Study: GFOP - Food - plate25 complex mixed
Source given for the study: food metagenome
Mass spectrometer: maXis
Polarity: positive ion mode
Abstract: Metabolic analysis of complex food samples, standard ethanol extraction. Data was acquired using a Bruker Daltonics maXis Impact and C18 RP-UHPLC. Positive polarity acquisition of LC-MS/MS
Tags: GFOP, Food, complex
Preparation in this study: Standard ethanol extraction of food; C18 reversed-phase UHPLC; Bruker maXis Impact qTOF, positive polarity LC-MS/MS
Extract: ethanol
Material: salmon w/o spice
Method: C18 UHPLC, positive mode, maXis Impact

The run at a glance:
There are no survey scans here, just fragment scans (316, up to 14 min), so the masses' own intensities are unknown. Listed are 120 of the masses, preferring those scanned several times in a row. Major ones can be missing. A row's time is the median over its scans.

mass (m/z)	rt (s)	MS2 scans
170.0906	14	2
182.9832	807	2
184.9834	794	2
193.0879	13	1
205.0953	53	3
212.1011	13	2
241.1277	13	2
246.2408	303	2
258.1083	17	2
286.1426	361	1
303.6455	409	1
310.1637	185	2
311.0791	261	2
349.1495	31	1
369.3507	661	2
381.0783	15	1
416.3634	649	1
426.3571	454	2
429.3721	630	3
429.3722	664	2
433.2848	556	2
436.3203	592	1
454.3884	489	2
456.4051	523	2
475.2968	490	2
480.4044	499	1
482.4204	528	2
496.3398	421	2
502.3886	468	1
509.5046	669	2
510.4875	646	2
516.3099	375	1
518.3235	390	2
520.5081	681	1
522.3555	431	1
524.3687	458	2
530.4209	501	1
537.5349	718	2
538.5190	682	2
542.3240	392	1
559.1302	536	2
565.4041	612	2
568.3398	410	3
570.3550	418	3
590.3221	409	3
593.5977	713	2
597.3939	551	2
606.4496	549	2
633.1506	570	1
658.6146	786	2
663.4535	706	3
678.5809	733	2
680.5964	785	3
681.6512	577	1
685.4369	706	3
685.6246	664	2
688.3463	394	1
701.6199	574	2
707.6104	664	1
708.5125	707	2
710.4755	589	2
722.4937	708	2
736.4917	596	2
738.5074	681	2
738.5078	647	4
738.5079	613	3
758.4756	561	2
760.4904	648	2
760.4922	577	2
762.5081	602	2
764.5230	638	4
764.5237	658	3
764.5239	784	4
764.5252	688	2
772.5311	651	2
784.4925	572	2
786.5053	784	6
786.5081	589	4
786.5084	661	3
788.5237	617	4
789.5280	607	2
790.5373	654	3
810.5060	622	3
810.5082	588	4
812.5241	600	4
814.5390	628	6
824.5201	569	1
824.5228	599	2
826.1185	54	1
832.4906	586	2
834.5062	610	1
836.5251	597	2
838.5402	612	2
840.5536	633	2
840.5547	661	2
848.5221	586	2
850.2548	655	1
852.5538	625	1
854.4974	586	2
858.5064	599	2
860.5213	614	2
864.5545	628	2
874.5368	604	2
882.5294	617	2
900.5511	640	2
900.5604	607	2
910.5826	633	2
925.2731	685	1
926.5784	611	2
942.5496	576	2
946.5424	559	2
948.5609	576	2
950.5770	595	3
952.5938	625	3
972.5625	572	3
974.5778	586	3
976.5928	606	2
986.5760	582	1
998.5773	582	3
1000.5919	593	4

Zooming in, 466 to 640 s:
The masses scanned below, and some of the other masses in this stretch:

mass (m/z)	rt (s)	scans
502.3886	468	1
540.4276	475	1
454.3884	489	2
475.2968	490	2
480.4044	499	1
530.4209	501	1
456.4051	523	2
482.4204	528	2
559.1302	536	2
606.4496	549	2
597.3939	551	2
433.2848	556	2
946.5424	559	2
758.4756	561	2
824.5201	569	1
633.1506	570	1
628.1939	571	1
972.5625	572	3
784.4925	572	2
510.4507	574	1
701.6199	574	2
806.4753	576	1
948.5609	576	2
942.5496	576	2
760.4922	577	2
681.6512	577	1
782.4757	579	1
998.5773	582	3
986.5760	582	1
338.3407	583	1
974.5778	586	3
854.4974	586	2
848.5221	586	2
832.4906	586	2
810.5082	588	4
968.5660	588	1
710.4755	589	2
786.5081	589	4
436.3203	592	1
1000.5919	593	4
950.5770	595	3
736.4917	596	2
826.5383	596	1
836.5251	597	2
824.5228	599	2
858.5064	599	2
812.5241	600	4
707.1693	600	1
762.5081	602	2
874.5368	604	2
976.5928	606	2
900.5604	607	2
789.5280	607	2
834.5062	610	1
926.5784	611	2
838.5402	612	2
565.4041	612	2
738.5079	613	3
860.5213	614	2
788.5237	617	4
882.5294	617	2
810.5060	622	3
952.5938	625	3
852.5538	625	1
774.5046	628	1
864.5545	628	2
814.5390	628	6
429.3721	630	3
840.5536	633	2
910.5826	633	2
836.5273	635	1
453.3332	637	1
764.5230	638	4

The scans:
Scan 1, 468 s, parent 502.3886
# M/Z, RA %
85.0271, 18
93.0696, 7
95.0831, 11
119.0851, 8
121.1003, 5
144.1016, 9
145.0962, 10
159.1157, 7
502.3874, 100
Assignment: Best ion formula, uncertain: C31H52NO4+.
Peak formulas, by exact mass:
  85.0271 C4H5O2+
  93.0696 C7H9+
  119.0851 C9H11+
  121.1003 C9H13+
  144.1016 C7H14NO2+
  159.1157 C12H15+
  502.3874 C31H52NO4+ (precursor)

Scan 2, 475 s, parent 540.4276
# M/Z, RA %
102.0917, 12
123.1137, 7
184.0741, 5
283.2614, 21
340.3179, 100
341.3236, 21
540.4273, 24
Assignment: C31H58NO6+; most likely C31H57NO6 as [M+H]+. No structure assigned. Likely class: Fatty Acyls.
Ranked candidates for C31H57NO6 [M+H]+:
  CCCCCCCCCCCCCCCC(=O)OCCN1C(C)(C)CC(OC(=O)CCC(=O)O)CC1(C)C (in silico), p=0.23
  other, p=0.77
Peak formulas, by exact mass:
  102.0917 C5H12NO+
  283.2614 C18H35O2+
  340.3179 C21H42NO2+
  540.4273 C31H58NO6+ (precursor)

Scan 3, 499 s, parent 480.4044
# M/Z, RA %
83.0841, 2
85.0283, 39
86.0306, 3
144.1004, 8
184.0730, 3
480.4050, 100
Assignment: Ranked ion formulas (unconfirmed): C29H54NO4+ 0.83. Assuming C29H54NO4+: assigned ions: 144.1004 C7H14NO2+, 85.0283 C4H5O2+, 83.0841 C6H11+.

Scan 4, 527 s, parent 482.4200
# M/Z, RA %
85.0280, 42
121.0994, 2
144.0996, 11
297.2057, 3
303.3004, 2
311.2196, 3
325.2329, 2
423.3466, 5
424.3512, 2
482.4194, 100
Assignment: Level 3: CAR 22:1 | C29H55NO4 | [M+H]+.
Peak formulas, by exact mass:
  85.0280 C4H5O2+
  121.0994 C9H13+
  144.0996 C7H14NO2+
  297.2057 C17H29O4+
  303.3004 C22H39+
  311.2196 C18H31O4+
  325.2329 C19H33O4+
  482.4194 C29H56NO4+ (precursor)

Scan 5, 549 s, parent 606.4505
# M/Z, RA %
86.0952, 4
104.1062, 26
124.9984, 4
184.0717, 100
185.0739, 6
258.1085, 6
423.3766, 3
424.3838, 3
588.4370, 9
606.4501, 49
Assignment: Lipid: LPC 24:1 (C32H64NO7P, [M+H]+). Double-bond position and branching are not determined.
Peak formulas, by exact mass:
  86.0952 C5H12N+
  104.1062 C5H14NO+
  124.9984 C2H6O4P+
  588.4370 C32H63NO6P+
  606.4501 C32H65NO7P+ (precursor)

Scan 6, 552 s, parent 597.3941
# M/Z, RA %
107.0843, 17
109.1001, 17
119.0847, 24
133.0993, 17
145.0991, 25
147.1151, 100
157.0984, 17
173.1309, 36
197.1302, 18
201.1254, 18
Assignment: Composition C40H53O4+; not identified further. Likely class: Prenol lipids.
Peak formulas, by exact mass:
  107.0843 C8H11+
  109.1001 C8H13+
  119.0847 C9H11+
  133.0993 C10H13+
  145.0991 C11H13+
  147.1151 C11H15+
  173.1309 C13H17+
  197.1302 C15H17+
  201.1254 C14H17O+

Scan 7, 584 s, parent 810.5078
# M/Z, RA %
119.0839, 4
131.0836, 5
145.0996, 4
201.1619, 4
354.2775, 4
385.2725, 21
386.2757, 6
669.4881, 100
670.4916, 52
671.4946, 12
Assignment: phosphatidylethanolamine; PE 42:11; C47H72NO8P; [M+H]+.
Peak formulas, by exact mass:
  119.0839 C9H11+
  131.0836 C10H11+
  201.1619 C15H21+
  354.2775 C24H36NO+
  670.4916 C41H69NO4P+

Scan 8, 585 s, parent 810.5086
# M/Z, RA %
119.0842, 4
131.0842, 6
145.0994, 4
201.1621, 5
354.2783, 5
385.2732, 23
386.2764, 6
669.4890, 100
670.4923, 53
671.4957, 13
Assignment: [M+H]+ of PE 42:11, C47H72NO8P (rule-based lipid annotation).
Peak formulas, by exact mass:
  119.0842 C9H11+
  131.0842 C10H11+
  201.1621 C15H21+
  354.2783 C24H36NO+
  670.4923 C41H69NO4P+

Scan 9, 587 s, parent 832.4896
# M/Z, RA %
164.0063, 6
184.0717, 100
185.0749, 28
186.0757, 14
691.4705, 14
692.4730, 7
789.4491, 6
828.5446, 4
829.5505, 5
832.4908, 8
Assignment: Comes out with scan 7, and together they fit one molecule, C47H72NO8P, as [M+H]+ there and [M+Na]+ here. The ion is then C47H72NNaO8P+.
Peak formulas, by exact mass:
  164.0063 C2H8NNaO4P+
  832.4908 C47H72NNaO8P+ (precursor)

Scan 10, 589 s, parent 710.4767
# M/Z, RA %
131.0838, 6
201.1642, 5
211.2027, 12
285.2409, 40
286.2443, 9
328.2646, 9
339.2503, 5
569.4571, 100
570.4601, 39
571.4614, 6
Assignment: [M+H]+ of PE 34:5, C39H68NO8P (rule-based lipid annotation).
Peak formulas, by exact mass:
  131.0838 C10H11+
  211.2027 C14H27O+
  285.2409 C17H33O3+
  339.2503 C20H35O4+

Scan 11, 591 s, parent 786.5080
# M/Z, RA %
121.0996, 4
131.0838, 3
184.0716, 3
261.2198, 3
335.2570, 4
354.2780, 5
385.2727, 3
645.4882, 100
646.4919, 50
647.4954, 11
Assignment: [M+H]+ of PE 40:9, C45H72NO8P (rule-based lipid annotation). Sum composition; the individual chains are not resolved.
Peak formulas, by exact mass:
  335.2570 C21H35O3+
  354.2780 C24H36NO+

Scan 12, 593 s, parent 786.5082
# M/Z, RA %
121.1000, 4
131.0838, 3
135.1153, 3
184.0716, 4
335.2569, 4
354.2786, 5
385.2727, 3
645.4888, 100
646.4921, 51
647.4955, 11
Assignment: phosphatidylethanolamine; PE 40:9; C45H72NO8P; [M+H]+.
Peak formulas, by exact mass:
  121.1000 C9H13+
  335.2569 C21H35O3+
  354.2786 C24H36NO+
  646.4921 C39H69NO4P+

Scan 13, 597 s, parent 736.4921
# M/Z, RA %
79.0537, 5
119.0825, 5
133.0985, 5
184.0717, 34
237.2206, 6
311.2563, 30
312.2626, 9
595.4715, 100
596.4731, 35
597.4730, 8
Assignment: Composition C41H71NO8P+; not identified further. Likely class: Glycerophospholipids.
Peak formulas, by exact mass:
  79.0537 C6H7+
  237.2206 C16H29O+
  311.2563 C19H35O3+
  595.4715 C39H63O4+

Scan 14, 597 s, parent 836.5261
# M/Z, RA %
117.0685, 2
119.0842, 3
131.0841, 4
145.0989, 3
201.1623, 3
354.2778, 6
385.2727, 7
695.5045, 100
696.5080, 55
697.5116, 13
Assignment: Lipid: PE 44:12 (C49H74NO8P, [M+H]+). Only the total of carbons and double bonds is known.
Peak formulas, by exact mass:
  354.2778 C24H36NO+

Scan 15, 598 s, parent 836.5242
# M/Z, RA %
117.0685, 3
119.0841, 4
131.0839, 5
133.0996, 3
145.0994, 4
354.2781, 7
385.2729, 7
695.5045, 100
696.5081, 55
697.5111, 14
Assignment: phosphatidylethanolamine; PE 44:12; C49H74NO8P; [M+H]+. Only the total of carbons and double bonds is known.
Peak formulas, by exact mass:
  131.0839 C10H11+
  354.2781 C24H36NO+

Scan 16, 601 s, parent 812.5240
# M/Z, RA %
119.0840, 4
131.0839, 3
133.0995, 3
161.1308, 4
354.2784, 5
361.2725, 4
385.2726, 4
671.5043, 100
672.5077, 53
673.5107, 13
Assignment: PE 42:10, C47H74NO8P, [M+H]+; phosphatidylethanolamine by its class-specific fragments.
Peak formulas, by exact mass:
  119.0840 C9H11+
  354.2784 C24H36NO+
  672.5077 C41H71NO4P+

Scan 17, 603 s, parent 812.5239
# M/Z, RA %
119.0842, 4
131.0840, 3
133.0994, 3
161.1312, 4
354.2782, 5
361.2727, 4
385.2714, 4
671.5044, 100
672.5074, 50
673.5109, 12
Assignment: Fragments are those of a phosphatidylethanolamine. Mass fits PE 42:10, C47H74NO8P, as [M+H]+.
Peak formulas, by exact mass:
  354.2782 C24H36NO+

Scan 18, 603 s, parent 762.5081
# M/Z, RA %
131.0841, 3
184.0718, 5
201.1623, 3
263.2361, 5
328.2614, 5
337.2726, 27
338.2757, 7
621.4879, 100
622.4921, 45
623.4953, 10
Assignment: Lipid: PE 38:7 (C43H72NO8P, [M+H]+).
Peak formulas, by exact mass:
  263.2361 C18H31O+
  328.2614 C22H34NO+
  337.2726 C21H37O3+

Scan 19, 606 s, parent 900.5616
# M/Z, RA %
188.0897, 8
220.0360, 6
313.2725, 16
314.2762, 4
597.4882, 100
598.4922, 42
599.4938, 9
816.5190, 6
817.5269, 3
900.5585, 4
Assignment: C47H83NO13P+; most likely C47H82NO13P as [M+H]+. No structure assigned. Likely class: Glycerophospholipids.
Peak formulas, by exact mass:
  188.0897 C8H14NO4+
  313.2725 C19H37O3+
  900.5585 C47H83NO13P+ (precursor)

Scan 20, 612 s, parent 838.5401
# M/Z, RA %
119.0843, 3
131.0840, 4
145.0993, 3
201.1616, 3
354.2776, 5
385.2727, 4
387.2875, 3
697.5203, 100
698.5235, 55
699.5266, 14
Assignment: phosphatidylethanolamine; PE 44:11; C49H76NO8P; [M+H]+.
Peak formulas, by exact mass:
  131.0840 C10H11+
  354.2776 C24H36NO+

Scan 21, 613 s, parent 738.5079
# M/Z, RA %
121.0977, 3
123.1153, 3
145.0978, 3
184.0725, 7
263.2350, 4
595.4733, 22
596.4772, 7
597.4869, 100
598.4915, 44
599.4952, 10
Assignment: Composition C41H73NO8P+; not identified further. Likely class: Glycerophospholipids.
Peak formulas, by exact mass:
  263.2350 C18H31O+
  597.4869 C39H65O4+

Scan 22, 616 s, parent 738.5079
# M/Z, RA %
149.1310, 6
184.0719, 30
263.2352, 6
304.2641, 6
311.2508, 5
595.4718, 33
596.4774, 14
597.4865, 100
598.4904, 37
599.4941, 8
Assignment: Composition C41H73NO8P+; not identified further. Likely class: Glycerophospholipids.
Peak formulas, by exact mass:
  149.1310 C11H17+
  263.2352 C18H31O+
  597.4865 C39H65O4+

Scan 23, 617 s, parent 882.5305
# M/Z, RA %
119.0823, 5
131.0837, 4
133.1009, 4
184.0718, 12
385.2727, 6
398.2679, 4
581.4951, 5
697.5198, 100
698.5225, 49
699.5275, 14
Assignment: phosphatidylserine; PS 44:11; C50H76NO10P; [M+H]+.
Peak formulas, by exact mass:
  131.0837 C10H11+
  133.1009 C10H13+
  398.2679 C25H36NO3+

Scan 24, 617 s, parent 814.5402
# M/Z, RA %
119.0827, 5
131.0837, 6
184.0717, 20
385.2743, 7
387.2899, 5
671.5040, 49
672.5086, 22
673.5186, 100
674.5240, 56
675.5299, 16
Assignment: Composition C47H77NO8P+; not identified further. Likely class: Glycerophospholipids.
Peak formulas, by exact mass:
  131.0837 C10H11+
  673.5186 C45H69O4+

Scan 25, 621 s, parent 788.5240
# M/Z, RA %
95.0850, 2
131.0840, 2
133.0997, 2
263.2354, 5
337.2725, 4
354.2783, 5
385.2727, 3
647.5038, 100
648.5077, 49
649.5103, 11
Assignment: Lipid: PE 40:8 (C45H74NO8P, [M+H]+). Only the total of carbons and double bonds is known.
Peak formulas, by exact mass:
  263.2354 C18H31O+
  337.2725 C21H37O3+
  354.2783 C24H36NO+

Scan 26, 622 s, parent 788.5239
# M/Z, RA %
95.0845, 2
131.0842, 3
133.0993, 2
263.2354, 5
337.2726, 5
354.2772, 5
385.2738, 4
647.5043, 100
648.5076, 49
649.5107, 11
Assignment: PE 40:8, C45H74NO8P, [M+H]+; phosphatidylethanolamine by its class-specific fragments. Only the total of carbons and double bonds is known.
Peak formulas, by exact mass:
  263.2354 C18H31O+
  337.2726 C21H37O3+
  354.2772 C24H36NO+

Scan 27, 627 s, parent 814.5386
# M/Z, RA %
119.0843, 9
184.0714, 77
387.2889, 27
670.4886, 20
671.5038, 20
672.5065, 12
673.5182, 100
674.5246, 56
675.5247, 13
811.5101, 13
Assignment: Composition C47H77NO8P+; not identified further. Likely class: Glycerophospholipids.
Peak formulas, by exact mass:
  119.0843 C9H11+
  670.4886 C41H69NO4P+
  672.5065 C41H71NO4P+
  673.5182 C45H69O4+

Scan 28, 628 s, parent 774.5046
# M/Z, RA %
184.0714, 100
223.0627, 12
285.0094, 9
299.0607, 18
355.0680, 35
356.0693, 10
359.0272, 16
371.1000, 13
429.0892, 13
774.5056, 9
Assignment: Probably PC 36:8, C44H72NO8P, as [M+H]+.
Peak formulas, by exact mass:
  355.0680 C19H16O5P+
  359.0272 C17H12O7P+
  371.1000 C20H20O5P+
  774.5056 C44H73NO8P+ (precursor)

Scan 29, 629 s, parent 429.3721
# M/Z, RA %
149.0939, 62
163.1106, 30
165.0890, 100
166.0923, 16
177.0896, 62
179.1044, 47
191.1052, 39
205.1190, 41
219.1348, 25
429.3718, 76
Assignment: Composition C29H49O2+; not identified further. Likely class: Prenol lipids.
Ranked candidates for C29H48O2 [M+H]+:
  Cc1c(C)c2c(c(C)c1O)CCC(C)(C=CCC(C)CCCC(C)CCCC(C)C)O2, p=0.26
  other, p=0.74
Peak formulas, by exact mass:
  149.0939 C10H13O+
  163.1106 C11H15O+
  165.0890 C10H13O2+
  177.0896 C11H13O2+
  179.1044 C11H15O2+
  191.1052 C12H15O2+
  205.1190 C13H17O2+
  219.1348 C14H19O2+
  429.3718 C29H49O2+ (precursor)

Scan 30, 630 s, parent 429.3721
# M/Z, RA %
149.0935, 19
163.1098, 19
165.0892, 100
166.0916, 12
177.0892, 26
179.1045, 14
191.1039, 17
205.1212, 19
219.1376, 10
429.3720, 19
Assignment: Composition C29H49O2+; not identified further. Likely class: Prenol lipids.
Peak formulas, by exact mass:
  149.0935 C10H13O+
  163.1098 C11H15O+
  165.0892 C10H13O2+
  177.0892 C11H13O2+
  179.1045 C11H15O2+
  191.1039 C12H15O2+
  205.1212 C13H17O2+
  219.1376 C14H19O2+
  429.3720 C29H49O2+ (precursor)

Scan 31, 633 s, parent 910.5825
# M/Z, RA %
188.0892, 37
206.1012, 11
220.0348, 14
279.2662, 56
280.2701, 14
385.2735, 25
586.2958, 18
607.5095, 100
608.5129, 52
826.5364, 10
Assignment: [M+H]+ of C49H84NO12P; a weak lead is CCC=CCC=CCC=CCC=CCC=CCC=CCCC(=O)OC(COC=CCCCCCCCCCCCCCC)COP(=O)(O)OCCNCC1(O)OCC(O)C(O)C1O or something close to it.
Peak formulas, by exact mass:
  188.0892 C8H14NO4+
  206.1012 C8H16NO5+
  220.0348 C7H11NO5P+
  279.2662 C19H35O+
  586.2958 C25H49NO12P+
  607.5095 C34H71O8+
  608.5129 C37H71NO3P+

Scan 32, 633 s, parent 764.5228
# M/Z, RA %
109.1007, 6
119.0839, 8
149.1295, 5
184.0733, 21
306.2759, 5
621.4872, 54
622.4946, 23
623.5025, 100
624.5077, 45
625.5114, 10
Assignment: Composition C43H75NO8P+; not identified further. Likely class: Glycerophospholipids.
Peak formulas, by exact mass:
  109.1007 C8H13+
  119.0839 C9H11+
  306.2759 C20H36NO+
  621.4872 C41H65O4+
  623.5025 C41H67O4+

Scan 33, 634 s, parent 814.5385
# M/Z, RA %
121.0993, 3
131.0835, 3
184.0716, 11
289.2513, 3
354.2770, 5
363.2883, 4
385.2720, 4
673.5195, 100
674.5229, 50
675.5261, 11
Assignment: Composition C47H77NO8P+; not identified further.

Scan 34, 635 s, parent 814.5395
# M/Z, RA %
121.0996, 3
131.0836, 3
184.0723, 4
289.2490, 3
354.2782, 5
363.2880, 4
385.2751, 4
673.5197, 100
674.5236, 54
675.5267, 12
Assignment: phosphatidylethanolamine; PE 42:9; C47H76NO8P; [M+H]+.
Peak formulas, by exact mass:
  354.2782 C24H36NO+
  674.5236 C41H73NO4P+

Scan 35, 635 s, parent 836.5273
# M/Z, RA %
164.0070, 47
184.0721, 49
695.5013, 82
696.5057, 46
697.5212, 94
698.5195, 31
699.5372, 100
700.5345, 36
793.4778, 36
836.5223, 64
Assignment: Losses from the precursor: C2H8NO4P to 695.5013.

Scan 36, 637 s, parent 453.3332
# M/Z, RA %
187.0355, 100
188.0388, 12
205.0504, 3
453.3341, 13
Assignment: Best ion formula, uncertain: C28H46NaO3+.
Ranked candidates for C28H46O3 [M+Na]+:
  Cc1c(O)cc2c(c1C=O)OC(C)(CCCC(C)CCCC(C)CCCC(C)C)CC2, p=0.11
  Cc1cc(O)c(C=O)c2c1OC(C)(CCCC(C)CCCC(C)CCCC(C)C)CC2, p=0.10
  CC(=O)c1c(O)ccc2c1OC(C)(CCCC(C)CCCC(C)CCCC(C)C)CC2, p=0.06
  CC(=O)c1cc2c(cc1O)OC(C)(CCCC(C)CCCC(C)CCCC(C)C)CC2, p=0.04
  other, p=0.69
Peak formulas, by exact mass:
  187.0355 C9H8NaO3+
  453.3341 C28H46NaO3+ (precursor)

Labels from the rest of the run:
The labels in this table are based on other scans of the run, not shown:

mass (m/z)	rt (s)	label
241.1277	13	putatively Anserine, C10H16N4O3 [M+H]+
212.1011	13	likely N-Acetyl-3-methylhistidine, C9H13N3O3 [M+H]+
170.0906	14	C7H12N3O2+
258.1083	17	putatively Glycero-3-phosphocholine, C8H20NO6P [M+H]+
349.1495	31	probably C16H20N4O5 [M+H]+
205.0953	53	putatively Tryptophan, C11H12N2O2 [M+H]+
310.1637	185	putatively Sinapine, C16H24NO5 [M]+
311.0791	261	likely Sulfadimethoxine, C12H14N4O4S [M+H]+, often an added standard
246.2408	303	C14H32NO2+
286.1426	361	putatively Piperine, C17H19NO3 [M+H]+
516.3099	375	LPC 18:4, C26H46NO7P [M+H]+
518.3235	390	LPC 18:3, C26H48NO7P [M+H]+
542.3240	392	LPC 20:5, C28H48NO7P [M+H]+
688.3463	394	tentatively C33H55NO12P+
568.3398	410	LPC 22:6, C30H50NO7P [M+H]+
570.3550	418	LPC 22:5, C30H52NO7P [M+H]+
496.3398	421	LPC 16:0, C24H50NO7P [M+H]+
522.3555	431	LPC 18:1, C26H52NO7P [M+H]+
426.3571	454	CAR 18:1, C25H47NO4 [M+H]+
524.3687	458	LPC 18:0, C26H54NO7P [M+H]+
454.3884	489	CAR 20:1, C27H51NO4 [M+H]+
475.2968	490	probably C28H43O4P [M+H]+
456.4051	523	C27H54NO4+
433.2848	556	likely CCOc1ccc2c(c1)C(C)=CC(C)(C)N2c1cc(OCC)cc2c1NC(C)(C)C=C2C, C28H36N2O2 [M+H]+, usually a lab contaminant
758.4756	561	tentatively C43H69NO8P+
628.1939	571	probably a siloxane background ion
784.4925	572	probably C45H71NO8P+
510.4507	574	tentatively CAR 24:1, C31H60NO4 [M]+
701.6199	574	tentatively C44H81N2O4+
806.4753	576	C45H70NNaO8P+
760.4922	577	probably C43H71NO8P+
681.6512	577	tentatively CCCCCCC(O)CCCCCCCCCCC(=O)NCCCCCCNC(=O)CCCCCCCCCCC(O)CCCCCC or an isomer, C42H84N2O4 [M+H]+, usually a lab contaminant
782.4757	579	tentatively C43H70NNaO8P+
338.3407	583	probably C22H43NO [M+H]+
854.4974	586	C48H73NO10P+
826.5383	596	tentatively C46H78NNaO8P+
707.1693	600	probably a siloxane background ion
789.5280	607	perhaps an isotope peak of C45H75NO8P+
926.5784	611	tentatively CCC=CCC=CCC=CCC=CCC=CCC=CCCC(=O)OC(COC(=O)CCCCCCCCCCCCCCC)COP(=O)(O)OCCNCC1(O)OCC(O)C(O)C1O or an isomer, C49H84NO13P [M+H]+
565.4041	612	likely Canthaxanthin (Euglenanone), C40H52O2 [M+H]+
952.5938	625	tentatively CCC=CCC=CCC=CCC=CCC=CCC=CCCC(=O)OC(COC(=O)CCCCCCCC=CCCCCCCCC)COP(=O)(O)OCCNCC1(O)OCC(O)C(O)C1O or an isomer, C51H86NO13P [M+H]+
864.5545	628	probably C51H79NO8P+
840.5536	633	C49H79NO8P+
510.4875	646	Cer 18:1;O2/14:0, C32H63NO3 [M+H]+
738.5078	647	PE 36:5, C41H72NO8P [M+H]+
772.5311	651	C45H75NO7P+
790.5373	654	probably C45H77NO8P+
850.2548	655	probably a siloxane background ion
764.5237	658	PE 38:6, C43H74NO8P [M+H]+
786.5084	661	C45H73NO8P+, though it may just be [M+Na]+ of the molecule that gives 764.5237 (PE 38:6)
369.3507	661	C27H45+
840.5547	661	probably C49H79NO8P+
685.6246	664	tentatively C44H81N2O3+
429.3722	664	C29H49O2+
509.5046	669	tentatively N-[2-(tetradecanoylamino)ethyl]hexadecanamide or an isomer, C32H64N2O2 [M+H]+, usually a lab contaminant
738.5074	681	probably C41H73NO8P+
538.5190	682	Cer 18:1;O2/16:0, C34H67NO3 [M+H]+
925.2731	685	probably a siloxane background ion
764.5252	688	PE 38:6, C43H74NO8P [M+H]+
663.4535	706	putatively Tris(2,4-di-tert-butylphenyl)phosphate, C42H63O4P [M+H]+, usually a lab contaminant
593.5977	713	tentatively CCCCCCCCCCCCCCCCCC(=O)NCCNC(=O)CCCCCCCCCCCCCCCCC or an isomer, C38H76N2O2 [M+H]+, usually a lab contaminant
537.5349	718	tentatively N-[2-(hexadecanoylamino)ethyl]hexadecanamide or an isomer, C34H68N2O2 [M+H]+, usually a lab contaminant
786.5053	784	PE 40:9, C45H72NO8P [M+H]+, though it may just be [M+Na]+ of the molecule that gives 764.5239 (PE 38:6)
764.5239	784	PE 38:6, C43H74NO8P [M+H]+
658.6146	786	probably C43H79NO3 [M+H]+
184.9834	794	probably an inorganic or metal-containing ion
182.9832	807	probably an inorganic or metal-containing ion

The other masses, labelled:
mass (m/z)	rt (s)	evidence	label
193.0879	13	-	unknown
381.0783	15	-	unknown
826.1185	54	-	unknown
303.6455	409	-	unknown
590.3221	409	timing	probably [M+Na]+ of the molecule that gives 568.3398 (LPC 22:6)
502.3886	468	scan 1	tentatively C31H52NO4+
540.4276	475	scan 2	probably C31H57NO6 [M+H]+
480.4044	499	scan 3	unknown
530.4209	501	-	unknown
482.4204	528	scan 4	CAR 22:1, C29H55NO4 [M+H]+
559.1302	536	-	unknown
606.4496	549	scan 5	LPC 24:1, C32H64NO7P [M+H]+
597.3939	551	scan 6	C40H53O4+
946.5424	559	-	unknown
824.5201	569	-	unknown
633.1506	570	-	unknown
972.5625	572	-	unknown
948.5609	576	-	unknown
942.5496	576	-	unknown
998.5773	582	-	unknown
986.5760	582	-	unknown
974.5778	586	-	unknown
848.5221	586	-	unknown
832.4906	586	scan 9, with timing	probably [M+Na]+ of the molecule that gives 810.5082 (PE 42:11)
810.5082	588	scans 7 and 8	PE 42:11, C47H72NO8P [M+H]+
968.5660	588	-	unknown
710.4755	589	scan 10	PE 34:5, C39H68NO8P [M+H]+
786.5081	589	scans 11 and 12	PE 40:9, C45H72NO8P [M+H]+
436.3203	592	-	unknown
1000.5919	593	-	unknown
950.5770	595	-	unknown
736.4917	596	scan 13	C41H71NO8P+
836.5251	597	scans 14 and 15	PE 44:12, C49H74NO8P [M+H]+
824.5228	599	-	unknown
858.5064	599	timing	probably [M+Na]+ of the molecule that gives 836.5251 (PE 44:12)
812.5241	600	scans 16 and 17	PE 42:10, C47H74NO8P [M+H]+
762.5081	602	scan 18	PE 38:7, C43H72NO8P [M+H]+
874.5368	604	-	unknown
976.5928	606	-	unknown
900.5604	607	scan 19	probably C47H82NO13P [M+H]+
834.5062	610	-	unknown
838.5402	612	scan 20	PE 44:11, C49H76NO8P [M+H]+
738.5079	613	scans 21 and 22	C41H73NO8P+
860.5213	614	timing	probably [M+Na]+ of the molecule that gives 838.5402 (PE 44:11)
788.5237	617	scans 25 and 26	PE 40:8, C45H74NO8P [M+H]+
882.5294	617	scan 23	PS 44:11, C50H76NO10P [M+H]+
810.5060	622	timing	probably [M+Na]+ of the molecule that gives 788.5237 (PE 40:8)
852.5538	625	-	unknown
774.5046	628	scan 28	likely PC 36:8, C44H72NO8P [M+H]+
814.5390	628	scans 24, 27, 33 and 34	PE 42:9, C47H76NO8P [M+H]+
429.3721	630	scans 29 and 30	C29H49O2+
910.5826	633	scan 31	tentatively CCC=CCC=CCC=CCC=CCC=CCC=CCCC(=O)OC(COC=CCCCCCCCCCCCCCC)COP(=O)(O)OCCNCC1(O)OCC(O)C(O)C1O or an isomer, C49H84NO12P [M+H]+
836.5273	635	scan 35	unknown
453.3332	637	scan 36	tentatively C28H46NaO3+
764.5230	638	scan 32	C43H75NO8P+
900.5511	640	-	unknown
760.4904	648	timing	probably [M+Na]+ of the molecule that gives 738.5078 (PE 36:5)
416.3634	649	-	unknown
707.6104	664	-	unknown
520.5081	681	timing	probably [M+H-H2O]+ of the molecule that gives 538.5190 (Cer 18:1;O2/16:0)
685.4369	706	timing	probably [M+Na]+ of the molecule that gives 663.4535 (putatively Tris(2,4-di-tert-butylphenyl)phosphate), usually a lab contaminant
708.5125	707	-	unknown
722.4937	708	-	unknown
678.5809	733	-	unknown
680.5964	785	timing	probably [M+Na]+ of the molecule that gives 658.6146 (C43H79NO3)

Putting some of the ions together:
- At 410 s, 2 masses probably come from one molecule, LPC 22:6 (C30H50NO7P): 568.3398 [M+H]+ and 590.3221 [M+Na]+.
- At 588 s, 2 masses probably come from one molecule, PE 42:11 (C47H72NO8P): 810.5082 [M+H]+ and 832.4906 [M+Na]+.
- At 597 s, 2 masses probably come from one molecule, PE 44:12 (C49H74NO8P): 836.5251 [M+H]+ and 858.5064 [M+Na]+.
- At 612 s, 2 masses probably come from one molecule, PE 44:11 (C49H76NO8P): 838.5402 [M+H]+ and 860.5213 [M+Na]+.
- At 617 s, 2 masses probably come from one molecule, PE 40:8 (C45H74NO8P): 788.5237 [M+H]+ and 810.5060 [M+Na]+.
- At 647 s, 2 masses probably come from one molecule, PE 36:5 (C41H72NO8P): 738.5078 [M+H]+ and 760.4904 [M+Na]+.
- At 682 s, 2 masses probably come from one molecule, Cer 18:1;O2/16:0 (C34H67NO3): 538.5190 [M+H]+ and 520.5081 [M+H-H2O]+.
- At 706 s, 2 masses probably come from one molecule, putatively Tris(2,4-di-tert-butylphenyl)phosphate (C42H63O4P), usually a lab contaminant: 663.4535 [M+H]+ and 685.4369 [M+Na]+.
- At 786 s, 2 masses probably come from one molecule, C43H79NO3: 658.6146 [M+H]+ and 680.5964 [M+Na]+.